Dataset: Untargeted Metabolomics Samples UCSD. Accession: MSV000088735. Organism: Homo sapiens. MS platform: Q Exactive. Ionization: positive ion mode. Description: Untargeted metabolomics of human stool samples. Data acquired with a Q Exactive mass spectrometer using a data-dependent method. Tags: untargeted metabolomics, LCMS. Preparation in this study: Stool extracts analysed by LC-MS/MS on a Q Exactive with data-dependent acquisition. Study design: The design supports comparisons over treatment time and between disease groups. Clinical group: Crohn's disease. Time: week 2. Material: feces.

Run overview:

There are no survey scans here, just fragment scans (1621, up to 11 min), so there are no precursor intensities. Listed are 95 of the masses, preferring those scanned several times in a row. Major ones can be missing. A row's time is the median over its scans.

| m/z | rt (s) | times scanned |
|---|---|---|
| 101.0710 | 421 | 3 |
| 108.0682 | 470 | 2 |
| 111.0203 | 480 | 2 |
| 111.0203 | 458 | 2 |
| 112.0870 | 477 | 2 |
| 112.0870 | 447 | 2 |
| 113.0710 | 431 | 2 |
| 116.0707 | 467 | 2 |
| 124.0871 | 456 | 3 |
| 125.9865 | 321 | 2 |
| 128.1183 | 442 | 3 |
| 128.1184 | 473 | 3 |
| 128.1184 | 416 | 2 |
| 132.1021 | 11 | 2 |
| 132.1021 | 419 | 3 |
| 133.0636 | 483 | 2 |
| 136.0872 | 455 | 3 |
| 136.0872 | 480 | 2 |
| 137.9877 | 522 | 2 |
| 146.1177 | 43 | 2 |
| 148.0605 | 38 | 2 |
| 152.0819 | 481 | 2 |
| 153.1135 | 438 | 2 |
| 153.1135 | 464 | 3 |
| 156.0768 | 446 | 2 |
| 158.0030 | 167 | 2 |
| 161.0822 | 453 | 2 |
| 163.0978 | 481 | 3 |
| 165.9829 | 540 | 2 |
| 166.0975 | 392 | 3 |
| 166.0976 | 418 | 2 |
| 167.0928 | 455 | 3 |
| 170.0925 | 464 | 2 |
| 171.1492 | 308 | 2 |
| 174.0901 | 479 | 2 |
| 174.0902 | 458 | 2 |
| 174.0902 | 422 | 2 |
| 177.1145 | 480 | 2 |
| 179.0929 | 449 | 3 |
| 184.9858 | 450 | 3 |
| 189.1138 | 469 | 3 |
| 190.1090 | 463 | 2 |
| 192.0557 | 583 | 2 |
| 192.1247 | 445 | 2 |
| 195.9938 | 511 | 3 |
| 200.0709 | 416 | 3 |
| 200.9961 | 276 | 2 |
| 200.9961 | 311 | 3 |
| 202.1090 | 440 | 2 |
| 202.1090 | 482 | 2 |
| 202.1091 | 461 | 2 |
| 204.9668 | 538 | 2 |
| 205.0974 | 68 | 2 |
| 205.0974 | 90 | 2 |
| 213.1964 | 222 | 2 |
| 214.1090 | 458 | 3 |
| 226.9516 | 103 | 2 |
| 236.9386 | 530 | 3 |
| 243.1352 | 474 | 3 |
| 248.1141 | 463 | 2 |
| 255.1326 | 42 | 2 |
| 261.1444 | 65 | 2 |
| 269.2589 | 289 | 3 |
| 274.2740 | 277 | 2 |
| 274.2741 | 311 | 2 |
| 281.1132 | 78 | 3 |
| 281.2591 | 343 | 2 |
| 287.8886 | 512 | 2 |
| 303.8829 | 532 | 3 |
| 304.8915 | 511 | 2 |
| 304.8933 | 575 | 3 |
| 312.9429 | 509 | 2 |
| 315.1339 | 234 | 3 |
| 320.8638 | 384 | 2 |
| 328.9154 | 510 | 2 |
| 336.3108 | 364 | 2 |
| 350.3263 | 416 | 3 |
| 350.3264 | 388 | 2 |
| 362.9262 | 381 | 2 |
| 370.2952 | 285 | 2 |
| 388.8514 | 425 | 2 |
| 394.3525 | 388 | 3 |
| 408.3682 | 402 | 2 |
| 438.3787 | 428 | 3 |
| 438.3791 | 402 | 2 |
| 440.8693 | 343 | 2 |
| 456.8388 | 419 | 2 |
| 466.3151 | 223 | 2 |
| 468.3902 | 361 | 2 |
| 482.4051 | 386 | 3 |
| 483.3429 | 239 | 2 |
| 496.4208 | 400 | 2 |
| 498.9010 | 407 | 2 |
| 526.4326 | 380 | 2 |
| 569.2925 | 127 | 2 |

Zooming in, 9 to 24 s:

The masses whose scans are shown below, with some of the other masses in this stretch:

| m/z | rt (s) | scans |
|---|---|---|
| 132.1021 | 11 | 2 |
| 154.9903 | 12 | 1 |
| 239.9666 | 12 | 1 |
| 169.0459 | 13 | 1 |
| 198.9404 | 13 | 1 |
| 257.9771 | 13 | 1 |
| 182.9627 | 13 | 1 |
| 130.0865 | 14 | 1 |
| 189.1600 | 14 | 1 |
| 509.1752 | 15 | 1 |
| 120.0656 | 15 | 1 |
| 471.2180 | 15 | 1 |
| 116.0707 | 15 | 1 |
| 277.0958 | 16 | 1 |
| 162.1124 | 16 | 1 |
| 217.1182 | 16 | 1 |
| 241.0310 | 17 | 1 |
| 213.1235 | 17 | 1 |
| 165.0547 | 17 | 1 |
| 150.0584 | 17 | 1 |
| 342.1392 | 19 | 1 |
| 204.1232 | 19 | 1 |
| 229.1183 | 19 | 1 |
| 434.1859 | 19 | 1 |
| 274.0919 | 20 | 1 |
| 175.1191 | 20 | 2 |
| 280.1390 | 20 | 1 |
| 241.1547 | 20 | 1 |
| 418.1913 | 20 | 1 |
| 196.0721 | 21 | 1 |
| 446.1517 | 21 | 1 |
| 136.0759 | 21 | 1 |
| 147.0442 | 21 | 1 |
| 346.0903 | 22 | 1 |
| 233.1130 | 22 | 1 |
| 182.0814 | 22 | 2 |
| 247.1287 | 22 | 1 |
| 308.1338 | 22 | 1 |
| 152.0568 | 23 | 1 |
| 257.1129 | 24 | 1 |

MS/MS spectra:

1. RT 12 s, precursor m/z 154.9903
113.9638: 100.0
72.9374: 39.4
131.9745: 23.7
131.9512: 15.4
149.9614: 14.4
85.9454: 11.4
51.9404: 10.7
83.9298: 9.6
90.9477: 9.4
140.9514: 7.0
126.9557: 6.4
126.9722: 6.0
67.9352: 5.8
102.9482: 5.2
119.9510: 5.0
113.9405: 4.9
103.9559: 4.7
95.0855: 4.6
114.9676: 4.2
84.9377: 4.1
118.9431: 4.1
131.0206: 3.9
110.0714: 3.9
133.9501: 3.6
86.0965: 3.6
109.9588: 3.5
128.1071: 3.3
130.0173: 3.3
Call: Reads as inorganic or metal-containing ion.

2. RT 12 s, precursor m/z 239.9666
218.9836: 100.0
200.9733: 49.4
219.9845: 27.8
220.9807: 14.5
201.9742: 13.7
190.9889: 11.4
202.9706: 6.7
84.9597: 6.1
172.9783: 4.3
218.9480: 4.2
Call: Reads as inorganic or metal-containing ion.

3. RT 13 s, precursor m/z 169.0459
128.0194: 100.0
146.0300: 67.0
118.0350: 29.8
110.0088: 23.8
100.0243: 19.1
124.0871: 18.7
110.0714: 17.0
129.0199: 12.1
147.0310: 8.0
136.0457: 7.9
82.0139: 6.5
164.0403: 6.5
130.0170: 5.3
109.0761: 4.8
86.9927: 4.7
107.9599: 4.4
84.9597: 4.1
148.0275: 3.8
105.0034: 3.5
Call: Probably not a sample metabolite as such: magnesium adduct ion, MgC5H9N2O3+. This scan alone may not settle the call.

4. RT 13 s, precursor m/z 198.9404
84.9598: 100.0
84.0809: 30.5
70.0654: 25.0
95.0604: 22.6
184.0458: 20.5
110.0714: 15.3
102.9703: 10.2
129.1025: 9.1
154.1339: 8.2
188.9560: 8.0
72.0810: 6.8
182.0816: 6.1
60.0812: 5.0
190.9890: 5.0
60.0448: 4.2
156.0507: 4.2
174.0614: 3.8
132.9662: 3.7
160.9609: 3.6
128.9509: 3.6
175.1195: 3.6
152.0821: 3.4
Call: No confident formula. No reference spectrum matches.

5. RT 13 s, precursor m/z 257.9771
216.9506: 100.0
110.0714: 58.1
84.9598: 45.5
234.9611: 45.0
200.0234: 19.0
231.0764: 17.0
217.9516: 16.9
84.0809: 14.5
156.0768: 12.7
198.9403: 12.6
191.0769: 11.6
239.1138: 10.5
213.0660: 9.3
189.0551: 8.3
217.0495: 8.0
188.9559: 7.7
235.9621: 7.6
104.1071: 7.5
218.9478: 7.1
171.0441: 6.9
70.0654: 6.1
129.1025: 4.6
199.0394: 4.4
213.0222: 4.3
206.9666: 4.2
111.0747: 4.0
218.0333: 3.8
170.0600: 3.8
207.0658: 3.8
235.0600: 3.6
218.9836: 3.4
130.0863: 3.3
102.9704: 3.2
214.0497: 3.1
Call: Reads as inorganic or metal-containing ion.

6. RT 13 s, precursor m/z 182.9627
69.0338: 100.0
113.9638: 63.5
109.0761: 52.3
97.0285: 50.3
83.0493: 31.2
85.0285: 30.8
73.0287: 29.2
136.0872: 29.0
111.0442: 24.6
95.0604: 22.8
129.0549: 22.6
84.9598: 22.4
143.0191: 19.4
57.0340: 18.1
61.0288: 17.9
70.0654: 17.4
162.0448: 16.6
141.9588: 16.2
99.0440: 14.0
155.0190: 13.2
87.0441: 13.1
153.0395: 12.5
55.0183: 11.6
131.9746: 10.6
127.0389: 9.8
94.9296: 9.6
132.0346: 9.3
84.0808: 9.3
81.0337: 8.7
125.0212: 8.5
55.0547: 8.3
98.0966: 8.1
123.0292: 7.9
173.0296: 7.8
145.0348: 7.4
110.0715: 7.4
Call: No confident formula. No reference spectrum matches.

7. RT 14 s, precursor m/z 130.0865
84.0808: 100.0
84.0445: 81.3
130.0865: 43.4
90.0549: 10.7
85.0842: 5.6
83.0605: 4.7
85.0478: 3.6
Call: Tentatively Pipecolic acid, O=C(O)C1CCCCN1 (C6H11NO2, [M+H]+). Class: Carboxylic acids and derivatives.
Possible structures for C6H11NO2 [M+H]+ (probability): Pipecolic acid, O=C(O)C1CCCCN1 0.70 | none of these 0.30
Peak formulas, by exact mass: m/z 130.0865 precursor | m/z 90.0549 C3H8NO2+ (loss of C3H4) | m/z 84.0808 C5H10N+ (loss of CH2O2) | m/z 84.0445 C4H6NO+ (loss of C2H6O)

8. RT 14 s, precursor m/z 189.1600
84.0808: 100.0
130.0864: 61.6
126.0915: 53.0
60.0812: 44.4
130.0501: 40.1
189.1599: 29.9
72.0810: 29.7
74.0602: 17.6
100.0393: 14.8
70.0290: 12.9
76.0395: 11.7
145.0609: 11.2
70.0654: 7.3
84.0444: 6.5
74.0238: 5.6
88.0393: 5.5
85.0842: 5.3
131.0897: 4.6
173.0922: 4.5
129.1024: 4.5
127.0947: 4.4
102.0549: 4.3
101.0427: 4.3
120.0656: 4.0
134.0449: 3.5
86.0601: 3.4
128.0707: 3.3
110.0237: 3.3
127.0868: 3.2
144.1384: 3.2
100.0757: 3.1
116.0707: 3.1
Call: Composition C9H21N2O2+; not identified further. Class: Carboxylic acids and derivatives.
Peak formulas, by exact mass: m/z 189.1599 precursor | m/z 130.0864 C6H12NO2+ (loss of C3H9N) | m/z 129.1024 C6H13N2O+ (loss of C3H8O) | m/z 126.0915 C7H12NO+ | m/z 102.0549 C4H8NO2+ (loss of C5H13N) | m/z 100.0393 C4H6NO2+ | m/z 88.0393 C3H6NO2+ | m/z 84.0808 C5H10N+ | m/z 84.0444 C4H6NO+ | m/z 76.0395 C2H6NO2+ | m/z 74.0602 C3H8NO+ | m/z 74.0238 C2H4NO2+ | m/z 72.0810 C4H10N+ | m/z 70.0654 C4H8N+ | m/z 70.0290 C3H4NO+ | m/z 60.0812 C3H10N+

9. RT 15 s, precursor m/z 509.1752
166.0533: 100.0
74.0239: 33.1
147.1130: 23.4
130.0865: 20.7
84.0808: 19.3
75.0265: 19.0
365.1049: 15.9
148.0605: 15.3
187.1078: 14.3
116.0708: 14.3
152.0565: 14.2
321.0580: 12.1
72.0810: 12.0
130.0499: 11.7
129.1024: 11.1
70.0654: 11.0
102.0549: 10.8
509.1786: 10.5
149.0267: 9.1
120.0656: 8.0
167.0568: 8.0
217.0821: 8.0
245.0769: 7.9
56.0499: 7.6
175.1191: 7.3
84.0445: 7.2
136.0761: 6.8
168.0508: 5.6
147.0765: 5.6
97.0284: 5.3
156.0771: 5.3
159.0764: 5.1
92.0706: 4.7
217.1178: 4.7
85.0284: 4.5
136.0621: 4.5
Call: By mass alone: 159.0764 C6H11N2O3+, 156.0771 C6H10N3O2+, 148.0605 C5H10NO4+, 147.1130 C6H15N2O2+, 147.0765 C5H11N2O3+, 136.0761 C8H10NO+, 130.0865 C6H12NO2+, 130.0499 C5H8NO3+, 129.1024 C6H13N2O+, 120.0656 C4H10NO3+, 116.0708 C5H10NO2+, 102.0549 C4H8NO2+, 97.0284 C5H5O2+, 84.0808 C5H10N+, 84.0445 C4H6NO+, 74.0239 C2H4NO2+, 72.0810 C4H10N+, 70.0654 C4H8N+, 56.0499 C3H6N+. No confident formula. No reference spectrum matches.

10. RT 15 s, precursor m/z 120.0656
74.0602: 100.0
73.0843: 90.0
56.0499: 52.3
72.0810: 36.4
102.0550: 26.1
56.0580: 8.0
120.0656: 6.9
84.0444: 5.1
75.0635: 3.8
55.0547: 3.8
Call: Tentatively threonine, CC(O)C(N)C(=O)O (C4H9NO3, [M+H]+). Class: Carboxylic acids and derivatives.
Possible structures for C4H9NO3 [M+H]+ (probability): threonine, CC(O)C(N)C(=O)O 0.65 | none of these 0.35
Peak formulas, by exact mass: m/z 120.0656 precursor | m/z 102.0550 C4H8NO2+ (loss of H2O) | m/z 84.0444 C4H6NO+ (loss of 2 H2O) | m/z 74.0602 C3H8NO+ (loss of CH2O2) | m/z 56.0499 C3H6N+ (loss of CH2O2 + H2O)

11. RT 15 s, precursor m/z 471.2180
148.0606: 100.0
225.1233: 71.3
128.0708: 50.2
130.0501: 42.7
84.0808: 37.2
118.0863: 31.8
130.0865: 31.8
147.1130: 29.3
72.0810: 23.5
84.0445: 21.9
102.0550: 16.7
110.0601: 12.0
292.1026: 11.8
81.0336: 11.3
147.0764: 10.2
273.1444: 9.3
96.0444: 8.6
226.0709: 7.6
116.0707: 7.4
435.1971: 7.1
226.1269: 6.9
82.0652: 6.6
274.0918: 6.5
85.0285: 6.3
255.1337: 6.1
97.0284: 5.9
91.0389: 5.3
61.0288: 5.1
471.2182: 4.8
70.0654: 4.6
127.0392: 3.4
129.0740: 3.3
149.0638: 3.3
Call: Composition C18H35N2O12+; not identified further. This scan alone may not settle the call.
Peak formulas, by exact mass: m/z 471.2182 precursor | m/z 435.1971 C18H31N2O10+ (loss of 2 H2O) | m/z 292.1026 C11H18NO8+ | m/z 273.1444 C12H21N2O5+ | m/z 255.1337 C12H19N2O4+ | m/z 226.0709 C10H12NO5+ | m/z 225.1233 C11H17N2O3+ | m/z 148.0606 C5H10NO4+ | m/z 147.1130 C6H15N2O2+ | m/z 147.0764 C5H11N2O3+ | m/z 130.0865 C6H12NO2+ | m/z 130.0501 C5H8NO3+ | m/z 128.0708 C6H10NO2+ | m/z 118.0863 C5H12NO2+ | m/z 116.0707 C5H10NO2+ | m/z 110.0601 C6H8NO+ | m/z 102.0550 C4H8NO2+ | m/z 97.0284 C5H5O2+ | m/z 96.0444 C5H6NO+ | m/z 91.0389 C3H7O3+ | m/z 85.0285 C4H5O2+ | m/z 84.0808 C5H10N+ | m/z 84.0445 C4H6NO+ | m/z 82.0652 C5H8N+ | m/z 81.0336 C5H5O+ | m/z 72.0810 C4H10N+ | m/z 70.0654 C4H8N+ | m/z 61.0288 C2H5O2+

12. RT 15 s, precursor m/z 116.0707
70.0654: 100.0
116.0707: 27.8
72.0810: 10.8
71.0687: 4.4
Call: Composition C5H10NO2+; not identified further. Class: Carboxylic acids and derivatives. Possibly formed in the source.
Peak formulas, by exact mass: m/z 116.0707 precursor | m/z 72.0810 C4H10N+ (loss of CO2) | m/z 70.0654 C4H8N+ (loss of CH2O2)

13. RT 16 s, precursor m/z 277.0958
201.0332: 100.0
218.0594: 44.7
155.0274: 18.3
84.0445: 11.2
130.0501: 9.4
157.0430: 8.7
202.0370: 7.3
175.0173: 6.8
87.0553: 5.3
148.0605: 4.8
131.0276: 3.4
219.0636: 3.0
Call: Ranked ion formulas (unconfirmed): C9H17N4O4S+, score 0.56. If right, neutral C9H16N4O4S, [M+H]+. If C9H17N4O4S+: assigned product ions: 218.0594 C7H12N3O3S+, 201.0332 C7H9N2O3S+, 175.0173 C5H7N2O3S+, 157.0430 C6H9N2OS+, 155.0274 C6H7N2OS+, 148.0605 C5H10NO4+, 130.0501 C5H8NO3+, 87.0553 C3H7N2O+, 84.0445 C4H6NO+. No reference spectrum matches.

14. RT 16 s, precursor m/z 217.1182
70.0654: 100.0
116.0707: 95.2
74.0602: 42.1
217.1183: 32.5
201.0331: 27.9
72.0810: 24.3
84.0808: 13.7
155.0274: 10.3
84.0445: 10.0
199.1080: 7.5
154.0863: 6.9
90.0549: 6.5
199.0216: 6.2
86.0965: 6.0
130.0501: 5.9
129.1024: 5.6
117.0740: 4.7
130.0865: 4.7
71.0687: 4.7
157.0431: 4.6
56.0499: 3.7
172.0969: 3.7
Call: Composition C9H17N2O4+; not identified further. Class: Carboxylic acids and derivatives.
Peak formulas, by exact mass: m/z 217.1183 precursor | m/z 199.1080 C9H15N2O3+ (loss of H2O) | m/z 154.0863 C8H12NO2+ (loss of CH5NO2) | m/z 130.0865 C6H12NO2+ (loss of C3H5NO2) | m/z 130.0501 C5H8NO3+ (loss of C4H9NO) | m/z 129.1024 C6H13N2O+ (loss of C3H4O3) | m/z 116.0707 C5H10NO2+ | m/z 90.0549 C3H8NO2+ | m/z 86.0965 C5H12N+ | m/z 84.0808 C5H10N+ | m/z 84.0445 C4H6NO+ | m/z 74.0602 C3H8NO+ | m/z 72.0810 C4H10N+ | m/z 70.0654 C4H8N+

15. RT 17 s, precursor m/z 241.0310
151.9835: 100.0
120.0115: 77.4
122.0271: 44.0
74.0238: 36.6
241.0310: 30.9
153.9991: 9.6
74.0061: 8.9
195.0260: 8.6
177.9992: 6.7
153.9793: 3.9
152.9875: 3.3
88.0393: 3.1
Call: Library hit: Cystine; C6H12N2O4S2; [M+H]+; NC(CSSCC(N)C(=O)O)C(=O)O.
Peak formulas, by exact mass: m/z 241.0310 precursor | m/z 195.0260 C5H11N2O2S2+ (loss of CH2O2) | m/z 177.9992 C5H8NO2S2+ (loss of CH5NO2) | m/z 153.9991 C3H8NO2S2+ (loss of C3H5NO2) | m/z 151.9835 C3H6NO2S2+ (loss of C3H7NO2) | m/z 122.0271 C3H8NO2S+ | m/z 120.0115 C3H6NO2S+ | m/z 88.0393 C3H6NO2+ | m/z 74.0238 C2H4NO2+ | m/z 74.0061 C2H4NS+

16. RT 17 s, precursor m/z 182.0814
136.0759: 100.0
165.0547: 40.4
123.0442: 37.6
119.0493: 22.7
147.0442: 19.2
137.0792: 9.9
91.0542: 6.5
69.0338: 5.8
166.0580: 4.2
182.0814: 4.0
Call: Neutral formula C9H11NO3 ([M+H]+); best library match Tyrosine, SMILES NC(Cc1ccc(O)cc1)C(=O)O. Compound class: Carboxylic acids and derivatives.
Peak formulas, by exact mass: m/z 182.0814 precursor | m/z 165.0547 C9H9O3+ (loss of NH3) | m/z 147.0442 C9H7O2+ (loss of H2O + NH3) | m/z 136.0759 C8H10NO+ (loss of CH2O2) | m/z 123.0442 C7H7O2+ (loss of C2H5NO) | m/z 119.0493 C8H7O+ (loss of CH5NO2) | m/z 91.0542 C7H7+ (loss of C2H5NO3)

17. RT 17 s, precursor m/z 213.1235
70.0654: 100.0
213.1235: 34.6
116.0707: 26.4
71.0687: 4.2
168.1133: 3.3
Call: Likely Pro-Pro, O=C(O)C1CCCN1C(=O)C1CCCN1 or a close isomer (C10H16N2O3, [M+H]+).
Peak formulas, by exact mass: m/z 213.1235 precursor | m/z 116.0707 C5H10NO2+ (loss of C5H7NO) | m/z 70.0654 C4H8N+

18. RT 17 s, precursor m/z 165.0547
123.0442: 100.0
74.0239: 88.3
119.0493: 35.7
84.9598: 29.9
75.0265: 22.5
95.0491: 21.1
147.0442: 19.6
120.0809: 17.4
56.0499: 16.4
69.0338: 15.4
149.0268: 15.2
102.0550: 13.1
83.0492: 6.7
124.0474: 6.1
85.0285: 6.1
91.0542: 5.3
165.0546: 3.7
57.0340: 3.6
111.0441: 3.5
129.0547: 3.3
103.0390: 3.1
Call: Elutes with scan 16, and the two masses fit one molecule, C9H11NO3, as [M+H]+ there and [M+H-NH3]+ here. Going by this scan only: Precursor loses H2O to 147.0442, C2H2O to 123.0442, CH2O2 to 119.0493. By mass alone: 123.0442 C7H7O2+, 102.0550 C4H8NO2+, 95.0491 C6H7O+, 91.0542 C7H7+, 85.0285 C4H5O2+, 83.0492 C5H7O+, 69.0338 C4H5O+, 56.0499 C3H6N+. No confident formula. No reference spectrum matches.

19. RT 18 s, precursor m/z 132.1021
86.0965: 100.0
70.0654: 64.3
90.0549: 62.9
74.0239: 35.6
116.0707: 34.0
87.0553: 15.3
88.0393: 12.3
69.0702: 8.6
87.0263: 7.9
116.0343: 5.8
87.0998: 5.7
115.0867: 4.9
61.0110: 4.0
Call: Tentatively Leucine, CC(C)CC(N)C(=O)O or a related isomer (C6H13NO2, [M+H]+).
Peak formulas, by exact mass: m/z 116.0707 C5H10NO2+ (loss of CH4) | m/z 90.0549 C3H8NO2+ (loss of C3H6) | m/z 88.0393 C3H6NO2+ (loss of C3H8) | m/z 86.0965 C5H12N+ (loss of CH2O2) | m/z 74.0239 C2H4NO2+ (loss of C4H10) | m/z 70.0654 C4H8N+ (loss of C2H6O2) | m/z 69.0702 C5H9+ (loss of CH5NO2)

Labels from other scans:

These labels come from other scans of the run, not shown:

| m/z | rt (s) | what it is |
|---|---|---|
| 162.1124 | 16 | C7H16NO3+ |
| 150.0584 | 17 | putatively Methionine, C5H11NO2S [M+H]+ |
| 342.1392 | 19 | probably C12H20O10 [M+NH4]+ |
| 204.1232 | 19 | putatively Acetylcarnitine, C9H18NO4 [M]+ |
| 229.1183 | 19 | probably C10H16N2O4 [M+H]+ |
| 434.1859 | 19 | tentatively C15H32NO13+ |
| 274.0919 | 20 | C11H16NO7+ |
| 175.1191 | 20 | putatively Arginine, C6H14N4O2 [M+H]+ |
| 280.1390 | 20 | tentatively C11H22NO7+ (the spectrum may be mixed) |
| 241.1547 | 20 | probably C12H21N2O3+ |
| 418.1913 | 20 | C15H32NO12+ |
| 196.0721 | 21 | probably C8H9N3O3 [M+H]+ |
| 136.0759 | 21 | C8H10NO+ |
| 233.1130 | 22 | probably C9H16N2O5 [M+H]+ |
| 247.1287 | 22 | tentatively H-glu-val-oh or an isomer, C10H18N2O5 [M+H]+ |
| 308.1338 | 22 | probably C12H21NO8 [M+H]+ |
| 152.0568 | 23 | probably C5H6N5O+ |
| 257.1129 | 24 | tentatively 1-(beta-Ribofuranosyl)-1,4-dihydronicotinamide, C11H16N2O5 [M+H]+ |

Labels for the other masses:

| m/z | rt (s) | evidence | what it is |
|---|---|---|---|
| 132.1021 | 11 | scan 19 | tentatively Leucine or an isomer, C6H13NO2 [M+H]+ |
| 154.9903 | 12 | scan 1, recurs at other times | probably an inorganic or metal-containing ion (perhaps background, or a peak's tail) |
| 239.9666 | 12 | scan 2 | probably an inorganic or metal-containing ion |
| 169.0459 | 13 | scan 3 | probably a magnesium adduct ion |
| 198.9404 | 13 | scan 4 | unknown |
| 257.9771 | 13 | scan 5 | probably an inorganic or metal-containing ion |
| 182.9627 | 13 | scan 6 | unknown |
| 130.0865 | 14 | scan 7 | tentatively Pipecolic acid, C6H11NO2 [M+H]+ |
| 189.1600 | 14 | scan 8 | C9H21N2O2+ |
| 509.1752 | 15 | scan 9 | unknown |
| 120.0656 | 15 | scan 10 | tentatively threonine, C4H9NO3 [M+H]+ |
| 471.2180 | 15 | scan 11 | probably C18H35N2O12+ |
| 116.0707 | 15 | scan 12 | C5H10NO2+ |
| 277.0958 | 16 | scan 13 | unknown |
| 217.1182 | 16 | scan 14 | C9H17N2O4+ |
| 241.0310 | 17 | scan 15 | putatively Cystine, C6H12N2O4S2 [M+H]+ |
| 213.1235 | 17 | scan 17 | likely Pro-Pro or an isomer, C10H16N2O3 [M+H]+ |
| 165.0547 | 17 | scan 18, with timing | probably [M+H-NH3]+ of the molecule that gives 182.0814 (putatively Tyrosine) |
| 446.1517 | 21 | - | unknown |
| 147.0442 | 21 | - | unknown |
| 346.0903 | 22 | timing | probably [M+K]+ of the molecule that gives 308.1338 (C12H21NO8) |
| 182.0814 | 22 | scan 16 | putatively Tyrosine, C9H11NO3 [M+H]+ |

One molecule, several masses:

- At 22 s, 2 masses probably come from one molecule, putatively Tyrosine (C9H11NO3): 182.0814 [M+H]+ and 165.0547 [M+H-NH3]+.
- At 22 s, 2 masses probably come from one molecule, C12H21NO8: 308.1338 [M+H]+ and 346.0903 [M+K]+.